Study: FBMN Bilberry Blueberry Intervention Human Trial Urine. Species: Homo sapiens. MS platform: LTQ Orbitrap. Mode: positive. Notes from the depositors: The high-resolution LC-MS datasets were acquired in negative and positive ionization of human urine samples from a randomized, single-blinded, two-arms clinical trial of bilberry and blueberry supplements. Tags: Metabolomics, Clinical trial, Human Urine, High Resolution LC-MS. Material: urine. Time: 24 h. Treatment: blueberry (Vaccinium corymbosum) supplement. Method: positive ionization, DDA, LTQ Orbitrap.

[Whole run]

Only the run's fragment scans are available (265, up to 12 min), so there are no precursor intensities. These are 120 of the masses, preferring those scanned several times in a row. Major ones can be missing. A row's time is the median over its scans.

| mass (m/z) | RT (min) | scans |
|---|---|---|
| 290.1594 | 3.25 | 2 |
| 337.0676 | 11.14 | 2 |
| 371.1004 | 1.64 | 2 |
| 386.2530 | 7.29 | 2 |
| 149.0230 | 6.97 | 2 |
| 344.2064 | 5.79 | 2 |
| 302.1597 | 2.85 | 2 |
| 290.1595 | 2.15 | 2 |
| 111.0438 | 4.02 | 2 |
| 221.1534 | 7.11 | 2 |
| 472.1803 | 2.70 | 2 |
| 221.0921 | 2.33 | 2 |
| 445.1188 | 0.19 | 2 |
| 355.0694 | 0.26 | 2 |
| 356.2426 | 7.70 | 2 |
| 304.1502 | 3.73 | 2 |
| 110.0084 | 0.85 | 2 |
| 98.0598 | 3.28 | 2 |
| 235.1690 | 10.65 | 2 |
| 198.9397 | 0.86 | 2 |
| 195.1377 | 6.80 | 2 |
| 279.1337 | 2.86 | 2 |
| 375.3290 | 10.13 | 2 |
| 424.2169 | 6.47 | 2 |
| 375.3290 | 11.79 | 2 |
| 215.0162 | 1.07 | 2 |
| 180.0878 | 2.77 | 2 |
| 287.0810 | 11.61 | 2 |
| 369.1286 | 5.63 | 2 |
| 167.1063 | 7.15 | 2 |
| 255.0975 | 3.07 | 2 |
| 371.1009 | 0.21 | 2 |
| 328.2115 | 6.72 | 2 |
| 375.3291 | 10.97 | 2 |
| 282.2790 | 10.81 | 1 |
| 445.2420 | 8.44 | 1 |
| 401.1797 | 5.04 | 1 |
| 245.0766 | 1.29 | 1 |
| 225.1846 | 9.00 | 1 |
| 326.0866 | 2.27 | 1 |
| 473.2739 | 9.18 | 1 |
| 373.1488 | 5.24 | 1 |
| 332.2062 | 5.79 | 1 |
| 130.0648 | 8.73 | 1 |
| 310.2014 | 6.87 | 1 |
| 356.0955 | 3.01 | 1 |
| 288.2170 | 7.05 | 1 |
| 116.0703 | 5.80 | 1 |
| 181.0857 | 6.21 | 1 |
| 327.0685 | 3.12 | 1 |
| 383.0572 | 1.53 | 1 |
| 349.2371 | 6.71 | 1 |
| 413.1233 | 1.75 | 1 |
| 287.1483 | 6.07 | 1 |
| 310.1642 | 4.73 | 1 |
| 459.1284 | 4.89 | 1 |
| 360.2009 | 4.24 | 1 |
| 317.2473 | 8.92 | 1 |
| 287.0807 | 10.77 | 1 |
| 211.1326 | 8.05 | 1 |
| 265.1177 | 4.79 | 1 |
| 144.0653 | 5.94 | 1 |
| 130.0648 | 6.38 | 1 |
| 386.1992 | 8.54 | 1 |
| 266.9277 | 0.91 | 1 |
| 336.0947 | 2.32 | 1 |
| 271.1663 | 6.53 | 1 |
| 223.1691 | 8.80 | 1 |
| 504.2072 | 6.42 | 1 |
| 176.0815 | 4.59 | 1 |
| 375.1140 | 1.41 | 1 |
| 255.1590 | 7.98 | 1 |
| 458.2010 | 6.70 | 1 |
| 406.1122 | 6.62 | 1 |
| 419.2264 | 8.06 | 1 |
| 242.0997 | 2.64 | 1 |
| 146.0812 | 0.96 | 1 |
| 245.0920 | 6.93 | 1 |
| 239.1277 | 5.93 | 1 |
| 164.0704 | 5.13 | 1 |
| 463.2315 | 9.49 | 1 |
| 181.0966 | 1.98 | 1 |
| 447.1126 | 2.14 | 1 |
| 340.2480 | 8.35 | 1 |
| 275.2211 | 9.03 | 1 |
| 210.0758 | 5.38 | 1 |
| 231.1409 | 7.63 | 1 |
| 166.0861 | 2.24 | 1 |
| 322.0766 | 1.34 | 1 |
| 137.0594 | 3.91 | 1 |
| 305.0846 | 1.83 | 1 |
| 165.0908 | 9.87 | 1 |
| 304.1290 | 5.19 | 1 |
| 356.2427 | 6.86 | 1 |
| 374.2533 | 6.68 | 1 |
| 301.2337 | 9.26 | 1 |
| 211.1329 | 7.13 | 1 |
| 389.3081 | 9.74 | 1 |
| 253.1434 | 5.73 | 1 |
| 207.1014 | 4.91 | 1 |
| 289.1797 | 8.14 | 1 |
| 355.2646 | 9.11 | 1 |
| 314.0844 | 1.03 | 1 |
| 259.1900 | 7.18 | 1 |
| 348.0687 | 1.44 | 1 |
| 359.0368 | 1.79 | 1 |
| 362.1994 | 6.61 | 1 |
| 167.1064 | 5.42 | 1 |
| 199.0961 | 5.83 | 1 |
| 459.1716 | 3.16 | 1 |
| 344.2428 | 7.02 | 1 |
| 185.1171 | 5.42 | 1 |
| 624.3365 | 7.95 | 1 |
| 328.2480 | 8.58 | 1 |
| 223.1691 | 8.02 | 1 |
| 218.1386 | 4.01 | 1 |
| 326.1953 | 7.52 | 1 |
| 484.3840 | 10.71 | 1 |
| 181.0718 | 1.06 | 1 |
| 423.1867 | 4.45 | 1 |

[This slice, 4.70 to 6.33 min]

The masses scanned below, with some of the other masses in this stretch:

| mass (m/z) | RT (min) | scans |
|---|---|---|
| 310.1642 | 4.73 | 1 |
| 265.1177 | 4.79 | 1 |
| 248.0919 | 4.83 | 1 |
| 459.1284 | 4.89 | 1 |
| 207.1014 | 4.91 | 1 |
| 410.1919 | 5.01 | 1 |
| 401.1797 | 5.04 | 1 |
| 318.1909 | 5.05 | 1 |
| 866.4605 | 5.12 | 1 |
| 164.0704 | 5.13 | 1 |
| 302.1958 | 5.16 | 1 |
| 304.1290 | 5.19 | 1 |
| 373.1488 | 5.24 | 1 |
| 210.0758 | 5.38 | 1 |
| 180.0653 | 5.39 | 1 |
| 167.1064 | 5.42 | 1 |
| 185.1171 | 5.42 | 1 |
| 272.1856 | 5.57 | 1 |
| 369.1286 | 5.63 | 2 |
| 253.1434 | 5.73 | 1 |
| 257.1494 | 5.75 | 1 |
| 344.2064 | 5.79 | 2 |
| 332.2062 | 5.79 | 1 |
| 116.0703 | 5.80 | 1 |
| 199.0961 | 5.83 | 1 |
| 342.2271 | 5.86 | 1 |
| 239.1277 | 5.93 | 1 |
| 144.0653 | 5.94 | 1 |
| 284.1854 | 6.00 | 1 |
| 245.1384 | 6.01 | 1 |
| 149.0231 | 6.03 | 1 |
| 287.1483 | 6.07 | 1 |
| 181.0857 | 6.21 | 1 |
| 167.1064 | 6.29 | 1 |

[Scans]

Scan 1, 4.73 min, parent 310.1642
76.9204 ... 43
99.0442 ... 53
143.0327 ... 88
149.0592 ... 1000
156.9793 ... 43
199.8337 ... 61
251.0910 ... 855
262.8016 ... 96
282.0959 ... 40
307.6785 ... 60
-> Composition C16H24NO5+; not identified further.
Annotated peaks: 99.0442 C5H7O2+; 149.0592 C9H9O2+; 251.0910 C13H15O5+

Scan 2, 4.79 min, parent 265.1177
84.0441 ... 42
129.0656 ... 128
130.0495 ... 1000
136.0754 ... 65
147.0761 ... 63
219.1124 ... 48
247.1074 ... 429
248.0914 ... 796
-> [M+H]+ of C13H16N2O4. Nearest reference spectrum Phenylacetylglutamine, NC(=O)CCC(NC(=O)Cc1ccccc1)C(=O)O; the fit is partial, so an isomer is as likely. Class: Organic acids and derivatives / Carboxylic acids and derivatives.
Annotated peaks: 84.0441 C4H6NO+; 129.0656 C5H9N2O2+; 130.0495 C5H8NO3+; 136.0754 C8H10NO+; 147.0761 C5H11N2O3+; 247.1074 C13H15N2O3+; 248.0914 C13H14NO4+

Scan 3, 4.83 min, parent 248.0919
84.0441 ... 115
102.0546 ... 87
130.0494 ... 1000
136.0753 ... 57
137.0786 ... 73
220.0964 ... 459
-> Comes out with scan 2, and together they fit one molecule, C13H16N2O4, as [M+H]+ there and [M+H-NH3]+ here. That would make the ion C13H14NO4+.
Annotated peaks: 84.0441 C4H6NO+; 102.0546 C4H8NO2+; 130.0494 C5H8NO3+; 136.0753 C8H10NO+; 220.0964 C12H14NO3+

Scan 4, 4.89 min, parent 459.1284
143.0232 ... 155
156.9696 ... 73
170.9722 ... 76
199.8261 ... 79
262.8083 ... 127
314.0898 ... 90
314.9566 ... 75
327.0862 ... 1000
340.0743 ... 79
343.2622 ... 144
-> Ion formula probably C16H23N6O8S+. This scan alone may not settle the call.
Candidates for C16H22N6O8S [M+H]+, with the chance of each: CSc1nc(NC(=O)NC(C(=O)O)C(C)O)c2ncn(C3OC(CO)C(O)C3O)c2n1: 0.24; other: 0.76
Annotated peaks: 156.9696 C4HN2O3S+; 314.0898 C10H20NO8S+; 327.0862 C11H15N6O4S+

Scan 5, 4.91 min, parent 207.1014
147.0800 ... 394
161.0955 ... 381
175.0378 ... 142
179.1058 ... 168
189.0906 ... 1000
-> Composition C12H15O3+; not identified further.
Annotated peaks: 147.0800 C10H11O+; 161.0955 C11H13O+; 179.1058 C11H15O2+; 189.0906 C12H13O2+

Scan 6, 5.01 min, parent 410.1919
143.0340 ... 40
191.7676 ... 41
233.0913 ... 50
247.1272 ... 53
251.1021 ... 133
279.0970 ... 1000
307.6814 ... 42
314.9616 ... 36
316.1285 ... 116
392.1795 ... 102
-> Likely formula C19H27N3O7 ([M+H]+, ion C19H28N3O7+).
Annotated peaks: 233.0913 C12H13N2O3+; 251.1021 C12H15N2O4+; 279.0970 C13H15N2O5+; 316.1285 C16H18N3O4+; 392.1795 C19H26N3O6+

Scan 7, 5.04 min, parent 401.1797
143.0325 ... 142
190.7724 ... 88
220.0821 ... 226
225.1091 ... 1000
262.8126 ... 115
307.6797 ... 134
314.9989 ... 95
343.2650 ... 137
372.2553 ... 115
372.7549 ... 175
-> Ion formula probably C19H29O9+. This scan alone may not settle the call. Much of the strong signal is not assigned to this ion.

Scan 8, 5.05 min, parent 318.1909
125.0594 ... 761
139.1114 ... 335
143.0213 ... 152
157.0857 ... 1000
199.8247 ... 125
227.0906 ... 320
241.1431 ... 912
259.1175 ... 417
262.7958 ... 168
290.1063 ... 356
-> Ion formula probably C15H28NO6+.
Annotated peaks: 125.0594 C7H9O2+; 139.1114 C9H15O+; 157.0857 C8H13O3+; 241.1431 C13H21O4+; 259.1175 C12H19O6+

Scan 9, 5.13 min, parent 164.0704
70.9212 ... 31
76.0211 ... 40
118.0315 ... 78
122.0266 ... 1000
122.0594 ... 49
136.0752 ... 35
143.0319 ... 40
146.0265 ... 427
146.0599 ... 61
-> Composition C9H10NO2+; not identified further. This scan alone may not settle the call. Much of the strong signal is not assigned to this ion.

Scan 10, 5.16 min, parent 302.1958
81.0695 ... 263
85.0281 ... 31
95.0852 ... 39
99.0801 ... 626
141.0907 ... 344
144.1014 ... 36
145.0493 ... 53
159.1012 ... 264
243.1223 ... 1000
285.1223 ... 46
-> Composition C15H28NO5+; not identified further.
Annotated peaks: 81.0695 C6H9+; 99.0801 C6H11O+; 141.0907 C8H13O2+; 145.0493 C6H9O4+; 159.1012 C8H15O3+; 243.1223 C12H19O5+

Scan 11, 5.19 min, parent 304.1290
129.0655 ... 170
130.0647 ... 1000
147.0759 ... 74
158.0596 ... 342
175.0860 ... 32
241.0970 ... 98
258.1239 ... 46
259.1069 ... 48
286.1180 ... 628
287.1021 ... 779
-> Likely formula C15H17N3O4 ([M+H]+, ion C15H18N3O4+). Class: Carboxylic acids and derivatives.
Candidates for C15H17N3O4 [M+H]+, with the chance of each: indol-3-ylacetylglutamine, NC(=O)CCC(NC(=O)Cc1c[nH]c2ccccc12)C(=O)O: 0.38; NC(=O)CCC(NC(=O)Cc1cc2ccccc2[nH]1)C(=O)O: 0.04; other: 0.58
Annotated peaks: 129.0655 C5H9N2O2+; 130.0647 C9H8N+; 147.0759 C5H11N2O3+; 158.0596 C10H8NO+; 241.0970 C14H13N2O2+; 258.1239 C14H16N3O2+; 259.1069 C14H15N2O3+; 286.1180 C15H16N3O3+; 287.1021 C15H15N2O4+

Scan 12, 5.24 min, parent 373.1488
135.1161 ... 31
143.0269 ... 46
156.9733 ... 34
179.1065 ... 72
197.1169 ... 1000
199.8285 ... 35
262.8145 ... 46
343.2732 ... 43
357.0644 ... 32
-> Composition C17H25O9+; not identified further.
Candidates for C17H24O9 [M+H]+, with the chance of each: Glycosylatelactone A, CCc1c(OC2OC(C(=O)O)C(O)C(O)C2O)cc(C(C)CC)oc1=O: 0.13; other: 0.87
Annotated peaks: 179.1065 C11H15O2+; 197.1169 C11H17O3+

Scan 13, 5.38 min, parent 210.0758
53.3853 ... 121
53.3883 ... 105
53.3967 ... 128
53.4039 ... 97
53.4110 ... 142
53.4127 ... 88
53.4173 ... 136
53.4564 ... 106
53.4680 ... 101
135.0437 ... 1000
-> Composition C10H12NO4+; not identified further.
Annotated peaks: 135.0437 C8H7O2+

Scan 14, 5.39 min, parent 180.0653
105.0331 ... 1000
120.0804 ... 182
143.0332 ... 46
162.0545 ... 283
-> Likely formula C9H9NO3 ([M+H]+, ion C9H10NO3+).
Candidates for C9H9NO3 [M+H]+, with the chance of each: Hippuric acid, O=C(O)CNC(=O)c1ccccc1: 0.41; O=C(O)CNC=C1C=CC=CC1=O: 0.03; other: 0.56
Annotated peaks: 105.0331 C7H5O+; 162.0545 C9H8NO2+

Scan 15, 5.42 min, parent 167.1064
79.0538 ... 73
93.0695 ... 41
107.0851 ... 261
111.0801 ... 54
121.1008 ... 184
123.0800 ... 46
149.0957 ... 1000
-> Composition C10H15O2+; not identified further.
Annotated peaks: 79.0538 C6H7+; 93.0695 C7H9+; 107.0851 C8H11+; 111.0801 C7H11O+; 121.1008 C9H13+; 123.0800 C8H11O+; 149.0957 C10H13O+

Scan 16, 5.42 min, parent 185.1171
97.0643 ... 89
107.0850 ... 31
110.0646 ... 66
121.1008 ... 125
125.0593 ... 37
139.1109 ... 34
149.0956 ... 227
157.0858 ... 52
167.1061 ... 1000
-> Composition C10H17O3+; not identified further.
Annotated peaks: 97.0643 C6H9O+; 121.1008 C9H13+; 149.0956 C10H13O+; 157.0858 C8H13O3+; 167.1061 C10H15O2+

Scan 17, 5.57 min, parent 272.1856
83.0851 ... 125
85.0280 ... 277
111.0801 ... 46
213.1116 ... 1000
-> Composition C14H26NO4+; not identified further. Class: Fatty Acyls.
Annotated peaks: 83.0851 C6H11+; 85.0280 C4H5O2+; 111.0801 C7H11O+; 213.1116 C11H17O4+

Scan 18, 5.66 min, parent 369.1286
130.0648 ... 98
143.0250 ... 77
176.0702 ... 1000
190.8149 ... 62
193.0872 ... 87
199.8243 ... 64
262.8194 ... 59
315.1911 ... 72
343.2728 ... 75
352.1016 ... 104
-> Ion formula probably C16H21N2O8+. Another ion of the same compound would help confirm this.
Annotated peaks: 130.0648 C9H8N+; 176.0702 C10H10NO2+; 352.1016 C16H18NO8+

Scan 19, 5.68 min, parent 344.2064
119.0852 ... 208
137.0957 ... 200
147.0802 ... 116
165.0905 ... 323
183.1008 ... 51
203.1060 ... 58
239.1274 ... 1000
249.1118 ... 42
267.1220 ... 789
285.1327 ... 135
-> Composition C17H30NO6+; not identified further.
Annotated peaks: 119.0852 C9H11+; 137.0957 C9H13O+; 147.0802 C10H11O+; 165.0905 C10H13O2+; 183.1008 C10H15O3+; 239.1274 C13H19O4+; 249.1118 C14H17O4+; 267.1220 C14H19O5+; 285.1327 C14H21O6+

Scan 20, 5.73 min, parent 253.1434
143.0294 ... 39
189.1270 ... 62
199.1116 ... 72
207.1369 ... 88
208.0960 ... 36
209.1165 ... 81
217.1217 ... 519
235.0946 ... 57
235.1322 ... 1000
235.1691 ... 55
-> Likely formula C14H20O4 ([M+H]+, ion C14H21O4+).
Candidates for C14H20O4 [M+H]+, with the chance of each: Duplicate chrysazin, O=C1C2CCCC(O)C2C(=O)C2C(O)CCCC12: 0.19; 3alpha-Hydroxyoreadone, CC1(C)C(O)CC(=O)C2C3C(=CCC21)COC3O: 0.06; Penicillone B, CC1C2CCC(O)C3C(=O)C1(C)C(=O)C(C)(O)C23: 0.04; other: 0.71
Annotated peaks: 189.1270 C13H17O+; 199.1116 C14H15O+; 207.1369 C13H19O2+; 209.1165 C12H17O3+; 217.1217 C14H17O2+; 235.1322 C14H19O3+

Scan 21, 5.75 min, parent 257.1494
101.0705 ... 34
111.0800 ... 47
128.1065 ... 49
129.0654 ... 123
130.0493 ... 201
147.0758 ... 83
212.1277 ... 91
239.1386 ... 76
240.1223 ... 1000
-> Likely formula C12H20N2O4 ([M+H]+, ion C12H21N2O4+). Class: Carboxylic acids and derivatives.
Annotated peaks: 111.0800 C7H11O+; 128.1065 C7H14NO+; 129.0654 C5H9N2O2+; 130.0493 C5H8NO3+; 147.0758 C5H11N2O3+; 212.1277 C11H18NO3+; 239.1386 C12H19N2O3+; 240.1223 C12H18NO4+

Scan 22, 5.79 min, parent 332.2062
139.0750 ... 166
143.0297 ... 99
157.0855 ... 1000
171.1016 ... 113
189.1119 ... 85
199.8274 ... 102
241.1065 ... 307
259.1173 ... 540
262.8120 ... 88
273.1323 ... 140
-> Composition C16H30NO6+; not identified further.
Annotated peaks: 139.0750 C8H11O2+; 157.0855 C8H13O3+; 171.1016 C9H15O3+; 189.1119 C9H17O4+; 259.1173 C12H19O6+; 273.1323 C13H21O6+

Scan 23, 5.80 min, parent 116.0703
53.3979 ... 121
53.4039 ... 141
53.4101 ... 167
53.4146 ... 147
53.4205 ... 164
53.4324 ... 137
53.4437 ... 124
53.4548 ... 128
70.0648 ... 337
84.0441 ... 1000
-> Likely formula C5H9NO2 ([M+H]+, ion C5H10NO2+). Much of the strong signal is not assigned to this ion.

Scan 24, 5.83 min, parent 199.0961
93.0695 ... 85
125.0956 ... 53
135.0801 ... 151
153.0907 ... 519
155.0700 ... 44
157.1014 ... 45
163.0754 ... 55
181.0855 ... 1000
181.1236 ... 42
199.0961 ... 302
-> Likely formula C10H14O4 ([M+H]+, ion C10H15O4+).
Annotated peaks: 93.0695 C7H9+; 125.0956 C8H13O+; 135.0801 C9H11O+; 153.0907 C9H13O2+; 155.0700 C8H11O3+; 163.0754 C10H11O2+; 181.0855 C10H13O3+; 199.0961 C10H15O4+ (precursor)

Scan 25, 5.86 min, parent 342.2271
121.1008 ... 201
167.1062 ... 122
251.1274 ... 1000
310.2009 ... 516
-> Composition C18H32NO5+; not identified further. This scan alone may not settle the call. Much of the strong signal is not assigned to this ion.

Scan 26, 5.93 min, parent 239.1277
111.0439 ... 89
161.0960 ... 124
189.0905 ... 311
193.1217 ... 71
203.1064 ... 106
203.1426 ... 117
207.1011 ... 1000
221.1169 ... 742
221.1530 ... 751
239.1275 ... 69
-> Composition C13H19O4+; not identified further.
Candidates for C13H18O4 [M+H]+, with the chance of each: 11-O-methyldiplosporin, CCC1CCc2occ(COC)c(=O)c2C1O: 0.11; COC(=O)C1=CC(C)(C)CC(CC(C)=O)C1=O: 0.06; other: 0.83
Annotated peaks: 111.0439 C6H7O2+; 161.0960 C11H13O+; 189.0905 C12H13O2+; 193.1217 C12H17O2+; 203.1064 C13H15O2+; 207.1011 C12H15O3+; 221.1169 C13H17O3+; 239.1275 C13H19O4+ (precursor)

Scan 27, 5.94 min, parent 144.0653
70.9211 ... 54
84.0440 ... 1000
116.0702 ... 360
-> Likely formula C6H9NO3 ([M+H]+, ion C6H10NO3+).
Candidates, with the chance of each: Methyl L-pyroglutamate, COC(=O)C1CCC(O)=N1 as [M+H]+: 0.28; Glutamic acid gamma methyl ester, COC(=O)CCC(N)C(=O)O as [M+H-H2O]+: 0.05; methyl (2S)-4-oxopyrrolidine-2-carboxylate, COC(=O)C1CC(=O)CN1 as [M+H]+: 0.04; other: 0.63
Annotated peaks: 84.0440 C4H6NO+; 116.0702 C5H10NO2+

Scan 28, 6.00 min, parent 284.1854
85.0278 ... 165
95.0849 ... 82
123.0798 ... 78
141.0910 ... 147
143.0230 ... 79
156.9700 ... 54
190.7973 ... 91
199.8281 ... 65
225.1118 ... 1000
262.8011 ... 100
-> Composition C15H26NO4+; not identified further. Class: Fatty Acyls.
Annotated peaks: 85.0278 C4H5O2+; 95.0849 C7H11+; 123.0798 C8H11O+; 141.0910 C8H13O2+; 225.1118 C12H17O4+

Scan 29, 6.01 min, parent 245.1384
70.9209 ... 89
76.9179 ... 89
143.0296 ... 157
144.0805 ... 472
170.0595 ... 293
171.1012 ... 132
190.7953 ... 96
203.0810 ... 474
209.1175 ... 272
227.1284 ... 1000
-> Composition C12H21O5+; not identified further. Another ion of the same compound would help confirm this.

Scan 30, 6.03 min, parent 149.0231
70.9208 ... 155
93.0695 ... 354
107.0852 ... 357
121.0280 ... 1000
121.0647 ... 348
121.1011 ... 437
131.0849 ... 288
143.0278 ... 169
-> Composition C8H5O3+; not identified further. Much of the strong signal is not assigned to this ion.

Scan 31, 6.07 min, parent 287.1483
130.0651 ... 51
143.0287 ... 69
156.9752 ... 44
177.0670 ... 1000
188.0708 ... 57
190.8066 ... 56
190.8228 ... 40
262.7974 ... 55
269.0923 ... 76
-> Ion formula probably C14H23O6+. Another ion of the same compound would help confirm this. Much of the strong signal is not assigned to this ion.

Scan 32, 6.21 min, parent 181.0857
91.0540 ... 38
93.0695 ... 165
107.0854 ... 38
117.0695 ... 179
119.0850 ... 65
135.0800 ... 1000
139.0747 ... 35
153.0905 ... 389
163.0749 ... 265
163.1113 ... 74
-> Likely formula C10H12O3 ([M+H]+, ion C10H13O3+).
Annotated peaks: 93.0695 C7H9+; 117.0695 C9H9+; 119.0850 C9H11+; 135.0800 C9H11O+; 153.0905 C9H13O2+; 163.0749 C10H11O2+

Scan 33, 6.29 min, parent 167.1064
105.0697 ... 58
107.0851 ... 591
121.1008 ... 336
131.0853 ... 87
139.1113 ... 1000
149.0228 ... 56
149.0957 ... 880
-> Composition C10H15O2+; not identified further.
Annotated peaks: 105.0697 C8H9+; 107.0851 C8H11+; 121.1008 C9H13+; 131.0853 C10H11+; 139.1113 C9H15O+; 149.0957 C10H13O+

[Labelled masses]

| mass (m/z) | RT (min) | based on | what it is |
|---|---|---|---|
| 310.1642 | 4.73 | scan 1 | C16H24NO5+ |
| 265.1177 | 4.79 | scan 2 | tentatively Phenylacetylglutamine or an isomer, C13H16N2O4 [M+H]+ |
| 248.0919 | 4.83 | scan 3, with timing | probably [M+H-NH3]+ of the molecule that gives 265.1177 (tentatively Phenylacetylglutamine or an isomer) |
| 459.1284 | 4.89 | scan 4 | tentatively C16H23N6O8S+ |
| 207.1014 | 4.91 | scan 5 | C12H15O3+ |
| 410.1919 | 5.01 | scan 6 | probably C19H27N3O7 [M+H]+ |
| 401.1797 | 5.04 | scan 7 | tentatively C19H29O9+ (the spectrum may be mixed) |
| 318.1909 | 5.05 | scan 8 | tentatively C15H28NO6+ |
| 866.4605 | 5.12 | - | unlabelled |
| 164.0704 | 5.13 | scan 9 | probably C9H10NO2+ (the spectrum may be mixed) |
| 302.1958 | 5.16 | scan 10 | C15H28NO5+ |
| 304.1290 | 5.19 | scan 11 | probably C15H17N3O4 [M+H]+ |
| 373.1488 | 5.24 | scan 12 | C17H25O9+ |
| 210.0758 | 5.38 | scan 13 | C10H12NO4+ |
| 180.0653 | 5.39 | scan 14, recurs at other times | probably C9H9NO3 [M+H]+ (perhaps background, or a peak's tail) |
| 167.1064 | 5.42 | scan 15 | C10H15O2+ |
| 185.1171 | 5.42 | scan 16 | C10H17O3+ |
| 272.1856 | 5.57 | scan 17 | C14H26NO4+ |
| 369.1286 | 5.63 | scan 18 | tentatively C16H21N2O8+ |
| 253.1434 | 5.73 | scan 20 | probably C14H20O4 [M+H]+ |
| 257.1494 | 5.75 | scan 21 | probably C12H20N2O4 [M+H]+ |
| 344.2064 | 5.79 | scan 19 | C17H30NO6+ |
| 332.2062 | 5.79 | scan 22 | C16H30NO6+ |
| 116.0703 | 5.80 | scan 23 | probably C5H9NO2 [M+H]+ (the spectrum may be mixed) |
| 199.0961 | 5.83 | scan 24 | probably C10H14O4 [M+H]+ |
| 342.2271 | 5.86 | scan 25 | probably C18H32NO5+ (the spectrum may be mixed) |
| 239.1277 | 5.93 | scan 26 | C13H19O4+ |
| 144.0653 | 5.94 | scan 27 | probably C6H9NO3 [M+H]+ |
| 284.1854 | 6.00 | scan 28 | C15H26NO4+ |
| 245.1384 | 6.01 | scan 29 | probably C12H21O5+ |
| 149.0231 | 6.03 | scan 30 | probably C8H5O3+ (the spectrum may be mixed) |
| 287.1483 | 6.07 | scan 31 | tentatively C14H23O6+ (the spectrum may be mixed) |
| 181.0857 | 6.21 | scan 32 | probably C10H12O3 [M+H]+ |
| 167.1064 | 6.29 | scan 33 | C10H15O2+ |

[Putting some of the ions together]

- At 4.79 min, 2 masses probably come from one molecule, tentatively Phenylacetylglutamine or an isomer (C13H16N2O4): 265.1177 [M+H]+ and 248.0919 [M+H-NH3]+.